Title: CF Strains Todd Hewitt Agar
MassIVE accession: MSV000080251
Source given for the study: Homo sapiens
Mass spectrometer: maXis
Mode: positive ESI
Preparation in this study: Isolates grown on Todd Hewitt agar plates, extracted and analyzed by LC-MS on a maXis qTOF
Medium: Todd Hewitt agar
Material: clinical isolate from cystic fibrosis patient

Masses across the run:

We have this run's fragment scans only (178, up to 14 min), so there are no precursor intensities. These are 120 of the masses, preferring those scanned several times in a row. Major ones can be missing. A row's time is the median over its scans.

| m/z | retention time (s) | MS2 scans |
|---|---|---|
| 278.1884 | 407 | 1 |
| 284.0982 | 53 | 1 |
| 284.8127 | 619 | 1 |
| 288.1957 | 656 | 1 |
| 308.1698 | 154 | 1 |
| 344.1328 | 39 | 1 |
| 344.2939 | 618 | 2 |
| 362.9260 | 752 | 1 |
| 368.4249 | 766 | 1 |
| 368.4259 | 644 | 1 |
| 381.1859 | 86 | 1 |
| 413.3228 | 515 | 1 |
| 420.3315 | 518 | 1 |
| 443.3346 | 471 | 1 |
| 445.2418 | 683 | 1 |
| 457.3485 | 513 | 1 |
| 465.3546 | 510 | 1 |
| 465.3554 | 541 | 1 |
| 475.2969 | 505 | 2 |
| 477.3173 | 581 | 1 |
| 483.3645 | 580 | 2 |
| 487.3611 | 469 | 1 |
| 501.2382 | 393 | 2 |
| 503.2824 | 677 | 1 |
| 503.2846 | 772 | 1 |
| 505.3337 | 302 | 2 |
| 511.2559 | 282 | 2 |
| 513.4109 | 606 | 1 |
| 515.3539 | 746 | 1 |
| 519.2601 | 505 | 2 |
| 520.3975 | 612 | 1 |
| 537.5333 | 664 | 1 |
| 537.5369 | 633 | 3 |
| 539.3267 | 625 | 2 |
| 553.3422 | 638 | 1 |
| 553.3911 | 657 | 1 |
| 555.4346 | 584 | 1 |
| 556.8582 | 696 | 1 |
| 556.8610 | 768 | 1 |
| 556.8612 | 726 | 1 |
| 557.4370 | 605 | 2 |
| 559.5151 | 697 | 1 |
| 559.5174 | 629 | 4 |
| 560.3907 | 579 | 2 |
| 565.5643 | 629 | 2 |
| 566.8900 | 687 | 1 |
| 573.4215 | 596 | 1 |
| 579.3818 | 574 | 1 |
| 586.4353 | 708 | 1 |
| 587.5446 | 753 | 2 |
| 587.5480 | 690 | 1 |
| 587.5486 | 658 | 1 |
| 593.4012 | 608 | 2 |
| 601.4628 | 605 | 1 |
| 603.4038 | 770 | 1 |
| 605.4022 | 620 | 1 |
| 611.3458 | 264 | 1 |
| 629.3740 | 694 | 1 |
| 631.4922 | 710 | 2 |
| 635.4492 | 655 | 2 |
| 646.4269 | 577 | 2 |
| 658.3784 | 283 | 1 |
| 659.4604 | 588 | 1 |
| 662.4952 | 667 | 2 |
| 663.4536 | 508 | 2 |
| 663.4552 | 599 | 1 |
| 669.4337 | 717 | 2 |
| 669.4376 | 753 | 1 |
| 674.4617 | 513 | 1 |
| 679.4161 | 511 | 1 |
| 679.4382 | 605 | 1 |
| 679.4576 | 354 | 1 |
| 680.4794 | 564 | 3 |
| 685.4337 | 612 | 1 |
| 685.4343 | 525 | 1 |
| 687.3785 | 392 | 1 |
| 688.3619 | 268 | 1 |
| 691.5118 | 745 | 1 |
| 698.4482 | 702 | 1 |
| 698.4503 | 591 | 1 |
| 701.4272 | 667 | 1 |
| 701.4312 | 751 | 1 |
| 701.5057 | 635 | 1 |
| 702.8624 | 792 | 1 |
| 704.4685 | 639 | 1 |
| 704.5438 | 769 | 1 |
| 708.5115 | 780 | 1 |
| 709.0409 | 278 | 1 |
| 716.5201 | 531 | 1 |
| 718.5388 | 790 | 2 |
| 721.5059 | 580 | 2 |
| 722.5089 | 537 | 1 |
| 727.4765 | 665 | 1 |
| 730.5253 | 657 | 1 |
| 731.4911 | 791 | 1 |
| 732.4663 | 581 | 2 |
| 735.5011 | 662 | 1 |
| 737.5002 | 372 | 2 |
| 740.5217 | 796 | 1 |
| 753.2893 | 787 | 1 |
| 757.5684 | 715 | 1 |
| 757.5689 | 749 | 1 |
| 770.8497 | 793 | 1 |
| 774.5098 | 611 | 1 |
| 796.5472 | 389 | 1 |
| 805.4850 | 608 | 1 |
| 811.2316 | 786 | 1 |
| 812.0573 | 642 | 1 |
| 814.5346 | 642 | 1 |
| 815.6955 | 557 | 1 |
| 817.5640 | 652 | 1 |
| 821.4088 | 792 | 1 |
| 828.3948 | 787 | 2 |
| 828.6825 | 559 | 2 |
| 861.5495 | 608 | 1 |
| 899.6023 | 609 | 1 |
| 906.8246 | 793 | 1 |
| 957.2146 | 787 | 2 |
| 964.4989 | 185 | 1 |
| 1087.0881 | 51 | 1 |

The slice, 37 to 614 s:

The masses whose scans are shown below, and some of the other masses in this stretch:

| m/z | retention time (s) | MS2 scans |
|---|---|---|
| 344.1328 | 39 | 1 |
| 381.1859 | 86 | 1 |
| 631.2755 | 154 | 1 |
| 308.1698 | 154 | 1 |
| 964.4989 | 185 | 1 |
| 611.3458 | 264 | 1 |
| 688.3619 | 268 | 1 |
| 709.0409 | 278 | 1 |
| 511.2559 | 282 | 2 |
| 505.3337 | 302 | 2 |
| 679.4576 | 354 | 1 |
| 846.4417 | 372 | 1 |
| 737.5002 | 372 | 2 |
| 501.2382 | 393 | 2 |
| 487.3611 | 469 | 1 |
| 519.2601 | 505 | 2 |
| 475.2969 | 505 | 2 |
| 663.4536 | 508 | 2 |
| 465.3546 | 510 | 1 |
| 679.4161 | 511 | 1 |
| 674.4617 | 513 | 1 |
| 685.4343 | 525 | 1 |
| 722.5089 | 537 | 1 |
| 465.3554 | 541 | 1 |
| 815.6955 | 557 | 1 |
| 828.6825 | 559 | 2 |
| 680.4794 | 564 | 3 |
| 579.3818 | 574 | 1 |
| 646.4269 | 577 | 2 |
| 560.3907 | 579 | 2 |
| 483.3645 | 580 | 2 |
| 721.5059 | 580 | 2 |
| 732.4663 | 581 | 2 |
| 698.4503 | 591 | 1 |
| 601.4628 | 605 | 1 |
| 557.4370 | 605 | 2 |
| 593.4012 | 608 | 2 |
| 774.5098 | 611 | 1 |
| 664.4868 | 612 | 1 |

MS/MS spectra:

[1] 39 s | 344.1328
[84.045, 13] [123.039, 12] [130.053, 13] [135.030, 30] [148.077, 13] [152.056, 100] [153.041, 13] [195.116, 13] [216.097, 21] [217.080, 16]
Fragments with one fitting formula: 84.045 C4H6NO+. No formula scored well. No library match.

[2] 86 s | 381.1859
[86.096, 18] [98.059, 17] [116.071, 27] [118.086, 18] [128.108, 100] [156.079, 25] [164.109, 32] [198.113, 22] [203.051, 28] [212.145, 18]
Fragments with one fitting formula: 128.108 C7H14NO+, 118.086 C5H12NO2+, 116.071 C5H10NO2+, 86.096 C5H12N+. Often a marker: 86.096 (leucine or isoleucine immonium); isomers are possible. No formula scored well. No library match.

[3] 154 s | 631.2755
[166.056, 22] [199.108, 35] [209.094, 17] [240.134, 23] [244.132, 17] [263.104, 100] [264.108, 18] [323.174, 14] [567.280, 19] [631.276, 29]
C26H43N6O10S+; most likely C26H42N6O10S as [M+H]+. No structure assigned. This scan alone may not settle the call. (p = 0.82).
Annotated peaks: 199.108 = C9H15N2O3+ | 240.134 = C11H18N3O3+ | 244.132 = C15H18NO2+ | 631.276 = C26H43N6O10S+ precursor
Structure candidates for C26H42N6O10S [M+H]+, most likely first: CS(=O)CCC(NC(=O)C1CCCN1C(=O)C(CCC(=O)O)NC(=O)C(CCCCN)NC(=O)C1CCC(=O)N1)C(=O)O (in silico) 0.19 | something else 0.81

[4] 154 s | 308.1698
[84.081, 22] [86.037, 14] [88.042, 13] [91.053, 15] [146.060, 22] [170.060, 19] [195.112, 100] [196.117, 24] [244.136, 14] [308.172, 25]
Fragments with one fitting formula: 84.081 C5H10N+. Often a marker: 84.081 (lysine or pipecolate immonium); isomers are possible. No formula scored well. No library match.

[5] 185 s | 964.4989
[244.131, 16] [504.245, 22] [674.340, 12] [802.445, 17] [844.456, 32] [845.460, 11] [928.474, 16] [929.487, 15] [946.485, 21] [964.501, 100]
Precursor loses H2O to 946.485, 2 H2O to 928.474, C6H10O5 to 802.445. No formula scored well. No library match.

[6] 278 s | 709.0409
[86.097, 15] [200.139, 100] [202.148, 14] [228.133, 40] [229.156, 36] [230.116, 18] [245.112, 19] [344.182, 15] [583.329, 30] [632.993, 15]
Fragments with one fitting formula: 86.097 C5H12N+. Often a marker: 86.097 (leucine or isoleucine immonium); isomers are possible. No formula scored well. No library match.

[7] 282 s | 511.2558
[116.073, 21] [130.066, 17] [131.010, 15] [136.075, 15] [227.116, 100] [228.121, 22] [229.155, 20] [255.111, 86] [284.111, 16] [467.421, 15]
C27H35N4O6+; most likely C27H34N4O6 as [M+H]+. No structure assigned. This scan alone may not settle the call. (p = 0.87).
Annotated peaks: 130.066 = C9H8N+ | 131.010 = C3H3N2O4+ | 136.075 = C8H10NO+ | 227.116 = C14H15N2O+ | 229.155 = C11H21N2O3+ | 255.111 = C15H15N2O2+

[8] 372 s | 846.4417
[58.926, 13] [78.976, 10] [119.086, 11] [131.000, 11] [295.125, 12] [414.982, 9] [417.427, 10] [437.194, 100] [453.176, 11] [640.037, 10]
Ion formula probably C48H64NO12+. Another ion of the same compound would help confirm this. (p = 0.61).
Annotated peaks: 119.086 = C9H11+ | 437.194 = C26H29O6+ | 453.176 = C22H29O10+

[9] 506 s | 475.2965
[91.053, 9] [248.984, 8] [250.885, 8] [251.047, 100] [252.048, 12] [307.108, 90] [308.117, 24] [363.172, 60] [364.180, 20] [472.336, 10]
Ion formula probably C28H44O4P+. This scan alone may not settle the call. (p = 0.82).
Annotated peaks: 91.053 = C7H7+ | 307.108 = C16H20O4P+ (loss of C12H24) | 363.172 = C20H28O4P+ (loss of C8H16)
Structure candidates for C28H43O4P [M+H]+, most likely first: CC(C)(C)CC(C)(C)c1ccc(OP(=O)(O)Oc2ccc(C(C)(C)CC(C)(C)C)cc2)cc1 0.21 | 2-hexyldecyl diphenyl phosphate, CCCCCCCCC(CCCCCC)COP(=O)(Oc1ccccc1)Oc1ccccc1 0.04 | bis(4-octylphenyl) hydrogen phosphate, CCCCCCCCc1ccc(OP(=O)(O)Oc2ccc(CCCCCCCC)cc2)cc1 0.04 | something else 0.71

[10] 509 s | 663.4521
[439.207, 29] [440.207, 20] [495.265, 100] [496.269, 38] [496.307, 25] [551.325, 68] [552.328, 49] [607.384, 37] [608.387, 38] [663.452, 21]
[M+H]+ of C42H63O4P; a weak lead is Tris(2,4-di-tert-butylphenyl)phosphate, CC(C)(C)c1ccc(OP(=O)(Oc2ccc(C(C)(C)C)cc2C(C)(C)C)Oc2ccc(C(C)(C)C)cc2C(C)(C)C)c(C(C)(C)C)c1 or something close to it.

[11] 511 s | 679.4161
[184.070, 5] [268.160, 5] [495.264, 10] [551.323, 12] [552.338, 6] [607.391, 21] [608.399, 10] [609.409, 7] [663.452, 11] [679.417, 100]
Ion formula probably C39H60NaO8+. Another ion of the same compound would help confirm this.

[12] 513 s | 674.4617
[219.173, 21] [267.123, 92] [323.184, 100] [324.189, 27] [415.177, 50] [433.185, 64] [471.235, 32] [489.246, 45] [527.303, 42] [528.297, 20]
Likely CC(C)(C)c1cc(CCC(=O)OCC(CO)(CO)COC(=O)CCc2cc(C(C)(C)C)c(O)c(C(C)(C)C)c2)cc(C(C)(C)C)c1O (C39H60O8, [M+NH4]+). (p = 0.74).
Annotated peaks: 219.173 = C15H23O+ (piece *Cc1cc(C(C)(C)C)c(O)c(C(C)(C)C)c1) | 267.123 = C14H19O5+ | 323.184 = C18H27O5+ | 433.185 = C23H29O8+ | 489.246 = C27H37O8+ (loss of C12H27N)
Structure candidates for C39H60O8 [M+NH4]+, most likely first: CC(C)(C)c1cc(CCC(=O)OCC(CO)(CO)COC(=O)CCc2cc(C(C)(C)C)c(O)c(C(C)(C)C)c2)cc(C(C)(C)C)c1O 0.74 | something else 0.26

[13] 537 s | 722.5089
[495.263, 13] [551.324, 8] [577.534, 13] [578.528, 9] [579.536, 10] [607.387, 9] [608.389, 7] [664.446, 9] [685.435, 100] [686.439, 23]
Ion formula probably C39H74NNaO7P+. Another ion of the same compound would help confirm this. Much of the strong signal is not assigned to this ion.

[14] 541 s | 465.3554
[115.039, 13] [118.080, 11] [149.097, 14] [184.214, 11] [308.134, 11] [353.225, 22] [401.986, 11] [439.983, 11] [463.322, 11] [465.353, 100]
Fragments with one fitting formula: 115.039 C5H7O3+. No formula scored well. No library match.

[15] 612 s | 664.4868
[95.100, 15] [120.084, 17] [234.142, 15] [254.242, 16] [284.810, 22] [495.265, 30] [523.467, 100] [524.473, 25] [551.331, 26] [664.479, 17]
Ion formula C35H71NO8P+; adduct and structure open. This scan alone may not settle the call.

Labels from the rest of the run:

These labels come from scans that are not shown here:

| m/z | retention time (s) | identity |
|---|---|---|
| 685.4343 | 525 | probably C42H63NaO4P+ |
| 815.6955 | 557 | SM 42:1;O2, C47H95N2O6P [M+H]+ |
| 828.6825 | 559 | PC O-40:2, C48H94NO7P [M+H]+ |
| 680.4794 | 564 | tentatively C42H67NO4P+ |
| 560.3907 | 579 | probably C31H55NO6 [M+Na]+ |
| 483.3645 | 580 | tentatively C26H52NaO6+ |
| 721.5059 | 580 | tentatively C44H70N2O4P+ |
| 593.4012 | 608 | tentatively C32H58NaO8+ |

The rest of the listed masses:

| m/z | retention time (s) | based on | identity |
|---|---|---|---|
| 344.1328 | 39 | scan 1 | no label |
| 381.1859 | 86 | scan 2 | no label |
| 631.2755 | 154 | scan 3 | probably C26H42N6O10S [M+H]+ |
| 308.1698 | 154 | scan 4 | no label |
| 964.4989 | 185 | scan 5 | no label |
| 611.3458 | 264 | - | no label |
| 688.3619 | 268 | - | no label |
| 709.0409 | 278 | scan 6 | no label |
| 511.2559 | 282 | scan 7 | probably C27H34N4O6 [M+H]+ |
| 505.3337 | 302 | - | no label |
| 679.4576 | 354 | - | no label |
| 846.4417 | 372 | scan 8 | tentatively C48H64NO12+ |
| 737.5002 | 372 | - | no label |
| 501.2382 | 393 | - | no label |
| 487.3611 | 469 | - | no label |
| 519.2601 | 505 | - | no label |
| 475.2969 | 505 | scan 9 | tentatively C28H44O4P+ |
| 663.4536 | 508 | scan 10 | tentatively Tris(2,4-di-tert-butylphenyl)phosphate or an isomer, C42H63O4P [M+H]+, usually a lab contaminant |
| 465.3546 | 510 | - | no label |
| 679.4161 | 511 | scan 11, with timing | probably [M+Na]+ of the molecule that gives 674.4617 (C39H60O8), usually a lab contaminant |
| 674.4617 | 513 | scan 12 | likely CC(C)(C)c1cc(CCC(=O)OCC(CO)(CO)COC(=O)CCc2cc(C(C)(C)C)c(O)c(C(C)(C)C)c2)cc(C(C)(C)C)c1O, C39H60O8 [M+NH4]+, usually a lab contaminant |
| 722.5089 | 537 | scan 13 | tentatively C39H74NNaO7P+ (the spectrum may be mixed) |
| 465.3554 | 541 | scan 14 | no label |
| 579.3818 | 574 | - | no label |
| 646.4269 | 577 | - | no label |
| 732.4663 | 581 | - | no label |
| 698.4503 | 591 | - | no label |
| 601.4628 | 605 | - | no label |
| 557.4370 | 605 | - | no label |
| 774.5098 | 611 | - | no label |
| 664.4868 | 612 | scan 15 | probably C35H71NO8P+ |

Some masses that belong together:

- At 513 s, 2 masses probably come from one molecule, likely CC(C)(C)c1cc(CCC(=O)OCC(CO)(CO)COC(=O)CCc2cc(C(C)(C)C)c(O)c(C(C)(C)C)c2)cc(C(C)(C)C)c1O (C39H60O8), usually a lab contaminant: 674.4617 [M+NH4]+ and 679.4161 [M+Na]+.